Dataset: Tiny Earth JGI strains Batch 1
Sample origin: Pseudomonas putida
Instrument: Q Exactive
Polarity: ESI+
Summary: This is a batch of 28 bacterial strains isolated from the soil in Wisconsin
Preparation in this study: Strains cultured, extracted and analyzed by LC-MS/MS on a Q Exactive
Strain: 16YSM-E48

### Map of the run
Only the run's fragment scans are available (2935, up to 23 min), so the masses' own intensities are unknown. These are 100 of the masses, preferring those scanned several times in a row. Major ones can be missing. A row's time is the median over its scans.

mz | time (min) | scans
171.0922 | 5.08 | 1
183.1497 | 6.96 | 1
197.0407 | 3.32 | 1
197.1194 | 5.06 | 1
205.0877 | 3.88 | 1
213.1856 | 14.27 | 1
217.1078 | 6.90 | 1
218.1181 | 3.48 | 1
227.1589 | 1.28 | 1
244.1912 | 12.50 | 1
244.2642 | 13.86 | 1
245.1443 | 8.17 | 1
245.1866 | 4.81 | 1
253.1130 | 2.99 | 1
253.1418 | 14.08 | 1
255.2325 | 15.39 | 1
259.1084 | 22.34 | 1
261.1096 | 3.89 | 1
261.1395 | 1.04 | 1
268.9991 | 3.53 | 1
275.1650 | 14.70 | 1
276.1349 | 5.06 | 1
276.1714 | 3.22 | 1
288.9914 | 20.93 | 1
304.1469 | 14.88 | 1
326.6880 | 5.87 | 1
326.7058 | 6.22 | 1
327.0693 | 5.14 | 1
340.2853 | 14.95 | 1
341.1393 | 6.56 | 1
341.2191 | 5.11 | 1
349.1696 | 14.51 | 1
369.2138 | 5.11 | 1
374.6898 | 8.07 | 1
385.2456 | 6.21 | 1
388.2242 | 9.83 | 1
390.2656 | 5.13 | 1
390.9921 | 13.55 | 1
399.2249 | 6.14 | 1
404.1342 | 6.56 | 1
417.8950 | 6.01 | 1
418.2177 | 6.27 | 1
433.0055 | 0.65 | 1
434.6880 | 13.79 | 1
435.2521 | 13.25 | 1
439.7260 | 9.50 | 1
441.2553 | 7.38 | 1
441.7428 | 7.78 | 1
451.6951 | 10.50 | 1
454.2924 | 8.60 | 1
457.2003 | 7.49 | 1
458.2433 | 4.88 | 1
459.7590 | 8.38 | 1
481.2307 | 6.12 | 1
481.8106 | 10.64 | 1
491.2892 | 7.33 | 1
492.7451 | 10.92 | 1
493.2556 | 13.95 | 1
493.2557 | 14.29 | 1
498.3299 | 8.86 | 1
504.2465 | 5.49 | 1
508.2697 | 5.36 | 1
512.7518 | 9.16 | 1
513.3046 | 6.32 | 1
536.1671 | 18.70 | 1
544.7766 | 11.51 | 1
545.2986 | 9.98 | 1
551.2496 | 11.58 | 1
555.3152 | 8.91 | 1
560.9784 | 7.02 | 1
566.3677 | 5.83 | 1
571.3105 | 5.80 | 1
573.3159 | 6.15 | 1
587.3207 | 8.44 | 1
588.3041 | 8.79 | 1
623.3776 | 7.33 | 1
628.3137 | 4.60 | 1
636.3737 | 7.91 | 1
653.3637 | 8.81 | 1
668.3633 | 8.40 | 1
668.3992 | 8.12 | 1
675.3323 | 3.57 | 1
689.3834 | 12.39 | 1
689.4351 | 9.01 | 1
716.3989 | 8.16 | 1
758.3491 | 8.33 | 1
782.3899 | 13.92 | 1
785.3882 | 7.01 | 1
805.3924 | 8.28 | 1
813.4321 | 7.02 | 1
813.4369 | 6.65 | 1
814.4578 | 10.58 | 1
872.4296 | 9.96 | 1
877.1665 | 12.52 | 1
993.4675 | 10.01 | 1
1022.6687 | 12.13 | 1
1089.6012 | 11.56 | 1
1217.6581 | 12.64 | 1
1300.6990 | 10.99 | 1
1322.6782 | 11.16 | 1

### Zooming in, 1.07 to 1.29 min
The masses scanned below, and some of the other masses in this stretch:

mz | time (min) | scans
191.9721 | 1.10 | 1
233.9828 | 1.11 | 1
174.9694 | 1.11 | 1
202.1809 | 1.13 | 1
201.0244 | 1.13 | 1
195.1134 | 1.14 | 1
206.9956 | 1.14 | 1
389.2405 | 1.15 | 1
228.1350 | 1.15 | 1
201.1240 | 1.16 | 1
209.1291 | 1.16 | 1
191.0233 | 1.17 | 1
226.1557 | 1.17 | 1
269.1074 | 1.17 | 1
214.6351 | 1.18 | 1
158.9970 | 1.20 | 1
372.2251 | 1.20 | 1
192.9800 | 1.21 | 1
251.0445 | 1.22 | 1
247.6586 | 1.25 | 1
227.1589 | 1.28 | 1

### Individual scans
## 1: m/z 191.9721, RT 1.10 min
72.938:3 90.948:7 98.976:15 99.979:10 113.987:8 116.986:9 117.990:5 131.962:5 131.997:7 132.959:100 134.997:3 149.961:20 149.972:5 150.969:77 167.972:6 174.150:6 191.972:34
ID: Reads as inorganic or metal-containing ion.

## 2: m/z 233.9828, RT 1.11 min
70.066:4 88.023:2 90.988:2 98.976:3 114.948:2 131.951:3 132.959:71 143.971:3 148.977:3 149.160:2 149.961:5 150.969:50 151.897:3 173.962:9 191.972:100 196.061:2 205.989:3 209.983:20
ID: Reads as inorganic or metal-containing ion.

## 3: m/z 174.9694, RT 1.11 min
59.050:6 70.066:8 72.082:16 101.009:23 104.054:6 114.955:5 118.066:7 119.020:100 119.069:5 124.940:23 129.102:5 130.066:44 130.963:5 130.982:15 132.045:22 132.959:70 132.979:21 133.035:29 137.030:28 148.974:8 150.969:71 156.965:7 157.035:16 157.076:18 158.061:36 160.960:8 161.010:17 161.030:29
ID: Reads as inorganic or metal-containing ion. A better scan would help confirm this.

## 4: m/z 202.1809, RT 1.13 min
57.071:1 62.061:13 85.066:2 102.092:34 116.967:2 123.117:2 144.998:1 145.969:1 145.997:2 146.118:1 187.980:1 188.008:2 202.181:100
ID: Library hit: 4-Hydroxy-1-(2-hydroxyethyl)-2,2,6,6-tetramethylpiperidine; C11H23NO2; [M+H]+; CC1(C)CC(O)CC(C)(C)N1CCO.
Annotated peaks: 62.061: C2H8NO+ | 85.066: C5H9O+ | 102.092: C5H12NO+ | 123.117: C9H15+ | 146.118: C7H16NO2+ (loss of C4H8) | 202.181: C11H24NO2+ (precursor)

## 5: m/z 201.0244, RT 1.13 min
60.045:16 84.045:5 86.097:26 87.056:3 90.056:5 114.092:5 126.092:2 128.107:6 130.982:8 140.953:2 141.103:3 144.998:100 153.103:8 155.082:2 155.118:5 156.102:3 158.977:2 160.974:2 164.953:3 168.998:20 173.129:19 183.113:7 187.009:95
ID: Precursor loses CH4O to 168.998.

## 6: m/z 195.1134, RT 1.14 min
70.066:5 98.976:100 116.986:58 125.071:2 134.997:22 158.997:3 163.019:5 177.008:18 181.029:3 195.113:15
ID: Ion formula probably C10H15N2O2+. Much of the strong signal is not assigned to this ion.

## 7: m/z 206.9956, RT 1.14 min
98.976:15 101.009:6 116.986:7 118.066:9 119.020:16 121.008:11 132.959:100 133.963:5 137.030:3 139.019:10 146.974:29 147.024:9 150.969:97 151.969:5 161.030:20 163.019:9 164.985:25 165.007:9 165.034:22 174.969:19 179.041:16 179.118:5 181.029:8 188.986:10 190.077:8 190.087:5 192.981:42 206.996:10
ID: Precursor loses CH4O to 174.969, C2H2O to 164.985, C2H4O2 to 146.974.

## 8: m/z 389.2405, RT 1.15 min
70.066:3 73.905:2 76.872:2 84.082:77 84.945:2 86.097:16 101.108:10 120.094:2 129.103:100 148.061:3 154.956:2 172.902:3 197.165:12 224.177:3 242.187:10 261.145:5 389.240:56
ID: [M+H]+ of C17H32N4O6; a weak lead is Lys-Ile-Glu, CCC(C)C(NC(=O)C(N)CCCCN)C(=O)NC(CCC(=O)O)C(=O)O or something close to it.
Possible structures for C17H32N4O6 [M+H]+ (probability): Lys-Ile-Glu, CCC(C)C(NC(=O)C(N)CCCCN)C(=O)NC(CCC(=O)O)C(=O)O: 30% | Lys-Leu-Glu, CC(C)CC(NC(=O)C(N)CCCCN)C(=O)NC(CCC(=O)O)C(=O)O: 11% | not listed: 59%
Annotated peaks: 84.082: C5H10N+ | 86.097: C5H12N+ | 101.108: C5H13N2+ | 129.103: C6H13N2O+ | 197.165: C11H21N2O+ | 242.187: C12H24N3O2+ | 261.145: C11H21N2O5+ | 389.240: C17H33N4O6+ (precursor)

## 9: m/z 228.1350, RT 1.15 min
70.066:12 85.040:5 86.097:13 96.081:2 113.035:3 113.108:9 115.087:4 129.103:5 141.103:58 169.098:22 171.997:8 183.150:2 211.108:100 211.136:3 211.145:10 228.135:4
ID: C10H18N3O3+; most likely C10H17N3O3 as [M+H]+. No structure assigned.
Possible structures for C10H17N3O3 [M+H]+ (probability): Cordycedipeptide A, CCC(C)C1NC(=O)C(CC(N)=O)NC1=O: 39% | CC(C)CC1NC(=O)C(CC(N)=O)NC1=O: 20% | not listed: 41%
Annotated peaks: 70.066: C4H8N+ | 85.040: C3H5N2O+ | 86.097: C5H12N+ | 113.108: C6H13N2+ | 129.103: C6H13N2O+ (loss of C4H5NO2) | 141.103: C7H13N2O+ (loss of C3H5NO2) | 169.098: C8H13N2O2+ (loss of C2H5NO) | 211.108: C10H15N2O3+ (loss of NH3) | 228.135: C10H18N3O3+ (precursor)

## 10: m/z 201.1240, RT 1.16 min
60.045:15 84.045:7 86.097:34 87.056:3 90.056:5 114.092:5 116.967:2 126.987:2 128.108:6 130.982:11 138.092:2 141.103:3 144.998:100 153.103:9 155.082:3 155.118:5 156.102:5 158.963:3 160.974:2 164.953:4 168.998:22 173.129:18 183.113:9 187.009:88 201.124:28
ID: Ion formula probably C9H17N2O3+. Possibly formed in the source. Much of the strong signal is not assigned to this ion.

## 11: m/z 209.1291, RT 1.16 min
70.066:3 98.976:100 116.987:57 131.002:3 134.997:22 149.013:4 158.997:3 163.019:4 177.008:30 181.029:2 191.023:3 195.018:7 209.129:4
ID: The ion is C11H17N2O2+. Another ion of the same compound would help confirm this. Much of the strong signal is not assigned to this ion.

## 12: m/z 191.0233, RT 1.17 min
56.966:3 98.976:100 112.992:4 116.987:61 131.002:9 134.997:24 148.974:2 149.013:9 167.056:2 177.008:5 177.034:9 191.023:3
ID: Reads as calcium adduct ion (CaC5H11O5+).

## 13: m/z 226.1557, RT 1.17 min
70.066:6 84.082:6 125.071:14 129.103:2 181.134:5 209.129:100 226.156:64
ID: C11H20N3O2+; most likely C11H19N3O2 as [M+H]+. No structure assigned.
Annotated peaks: 70.066: C4H8N+ | 84.082: C5H10N+ | 125.071: C6H9N2O+ | 181.134: C10H17N2O+ (loss of CH3NO) | 209.129: C11H17N2O2+ (loss of NH3) | 226.156: C11H20N3O2+ (precursor)

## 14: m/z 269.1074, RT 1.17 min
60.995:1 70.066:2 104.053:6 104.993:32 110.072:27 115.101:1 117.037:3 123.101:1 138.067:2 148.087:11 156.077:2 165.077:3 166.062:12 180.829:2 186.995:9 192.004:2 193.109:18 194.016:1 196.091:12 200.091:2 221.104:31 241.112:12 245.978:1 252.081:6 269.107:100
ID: The ion is C11H17N4O2S+.
Annotated peaks: 70.066: C4H8N+ | 104.053: C4H10NS+ | 110.072: C5H8N3+ | 117.037: C5H9OS+ | 138.067: C6H8N3O+ | 148.087: C8H10N3+ | 156.077: C6H10N3O2+ | 165.077: C7H9N4O+ | 166.062: C7H8N3O2+ | 193.109: C9H13N4O+ (loss of C2H4OS) | 196.091: C9H14N3S+ (loss of C2H3NO2) | 221.104: C10H13N4O2+ (loss of CH4S) | 241.112: C10H17N4OS+ (loss of CO) | 252.081: C11H14N3O2S+ (loss of NH3) | 269.107: C11H17N4O2S+ (precursor)

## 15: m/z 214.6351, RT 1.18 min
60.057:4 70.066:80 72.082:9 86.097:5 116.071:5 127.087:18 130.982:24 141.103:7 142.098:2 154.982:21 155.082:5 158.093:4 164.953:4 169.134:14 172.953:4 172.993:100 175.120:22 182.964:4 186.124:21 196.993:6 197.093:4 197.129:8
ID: Not annotated.

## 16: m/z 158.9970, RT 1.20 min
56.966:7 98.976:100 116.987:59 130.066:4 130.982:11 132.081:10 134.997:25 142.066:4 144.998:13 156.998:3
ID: Reads as inorganic or metal-containing ion.

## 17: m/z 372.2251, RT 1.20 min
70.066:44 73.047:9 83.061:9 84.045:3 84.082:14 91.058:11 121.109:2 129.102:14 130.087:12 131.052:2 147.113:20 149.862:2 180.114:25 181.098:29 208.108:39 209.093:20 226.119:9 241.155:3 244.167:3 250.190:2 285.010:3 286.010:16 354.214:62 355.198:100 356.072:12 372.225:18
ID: C16H30N5O5+; most likely C16H29N5O5 as [M+H]+. No structure assigned.
Possible structures for C16H29N5O5 [M+H]+ (probability): Gln-Pro-Lys, NCCCCC(NC(=O)C1CCCN1C(=O)C(N)CCC(N)=O)C(=O)O: 24% | not listed: 76%
Annotated peaks: 70.066: C4H8N+ | 83.061: C4H7N2+ | 84.082: C5H10N+ | 129.102: C6H13N2O+ | 130.087: C6H12NO2+ | 147.113: C6H15N2O2+ | 180.114: C9H14N3O+ | 181.098: C9H13N2O2+ | 208.108: C10H14N3O2+ | 209.093: C10H13N2O3+ | 226.119: C10H16N3O3+ | 354.214: C16H28N5O4+ (loss of H2O) | 355.198: C16H27N4O5+ (loss of NH3) | 372.225: C16H30N5O5+ (precursor)

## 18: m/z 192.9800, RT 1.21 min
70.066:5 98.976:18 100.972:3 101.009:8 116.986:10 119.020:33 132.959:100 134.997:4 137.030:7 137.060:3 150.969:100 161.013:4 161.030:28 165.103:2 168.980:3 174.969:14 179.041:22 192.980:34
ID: Reads as iron adduct ion (FeC4H9O5+).

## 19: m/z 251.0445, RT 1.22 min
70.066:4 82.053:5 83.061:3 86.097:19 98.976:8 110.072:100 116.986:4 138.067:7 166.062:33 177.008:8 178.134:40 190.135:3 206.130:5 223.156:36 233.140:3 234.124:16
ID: By mass alone: 110.072 C5H8N3+, 86.097 C5H12N+. Often a marker: 110.072 (histidine immonium), 86.097 (leucine or isoleucine immonium); isomers are possible.

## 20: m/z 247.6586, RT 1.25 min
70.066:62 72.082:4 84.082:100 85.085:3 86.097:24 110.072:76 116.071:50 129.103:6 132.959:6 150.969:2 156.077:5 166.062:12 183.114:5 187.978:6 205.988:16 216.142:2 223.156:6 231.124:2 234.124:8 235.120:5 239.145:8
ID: Unassigned.

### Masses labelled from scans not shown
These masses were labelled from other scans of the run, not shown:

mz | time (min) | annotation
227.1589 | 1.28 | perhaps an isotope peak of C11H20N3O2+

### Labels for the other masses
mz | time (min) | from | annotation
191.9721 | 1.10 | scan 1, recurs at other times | probably an inorganic or metal-containing ion (perhaps background, or a peak's tail)
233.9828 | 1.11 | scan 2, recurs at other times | probably an inorganic or metal-containing ion (perhaps background, or a peak's tail)
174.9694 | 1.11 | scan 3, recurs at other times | probably an inorganic or metal-containing ion (perhaps background, or a peak's tail)
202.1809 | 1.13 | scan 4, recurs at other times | putatively 4-Hydroxy-1-(2-hydroxyethyl)-2,2,6,6-tetramethylpiperidine, C11H23NO2 [M+H]+, usually a lab contaminant (perhaps background, or a peak's tail)
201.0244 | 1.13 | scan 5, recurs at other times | no label (perhaps background, or a peak's tail)
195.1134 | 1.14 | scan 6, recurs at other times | tentatively C10H15N2O2+ (the spectrum may be mixed) (perhaps background, or a peak's tail)
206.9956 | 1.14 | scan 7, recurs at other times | no label (perhaps background, or a peak's tail)
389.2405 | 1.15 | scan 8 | tentatively Lys-Ile-Glu or an isomer, C17H32N4O6 [M+H]+
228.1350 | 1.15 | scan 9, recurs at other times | probably C10H17N3O3 [M+H]+ (perhaps background, or a peak's tail)
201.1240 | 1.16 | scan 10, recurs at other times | tentatively C9H17N2O3+ (the spectrum may be mixed) (perhaps background, or a peak's tail)
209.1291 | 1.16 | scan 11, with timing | probably [M+H-NH3]+ of the molecule that gives 226.1557 (C11H19N3O2)
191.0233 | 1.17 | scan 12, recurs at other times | probably a calcium adduct ion (perhaps background, or a peak's tail)
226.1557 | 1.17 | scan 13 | probably C11H19N3O2 [M+H]+
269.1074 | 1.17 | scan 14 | C11H17N4O2S+
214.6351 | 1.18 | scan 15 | no label
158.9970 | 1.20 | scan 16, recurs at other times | probably an inorganic or metal-containing ion (perhaps background, or a peak's tail)
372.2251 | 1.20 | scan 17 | probably C16H29N5O5 [M+H]+
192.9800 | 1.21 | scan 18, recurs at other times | probably an iron adduct ion (perhaps background, or a peak's tail)
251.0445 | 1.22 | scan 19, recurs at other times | no label (perhaps background, or a peak's tail)
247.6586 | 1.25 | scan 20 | no label

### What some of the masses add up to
- At 1.17 min, 2 masses probably come from one molecule, C11H19N3O2: 226.1557 [M+H]+ and 209.1291 [M+H-NH3]+.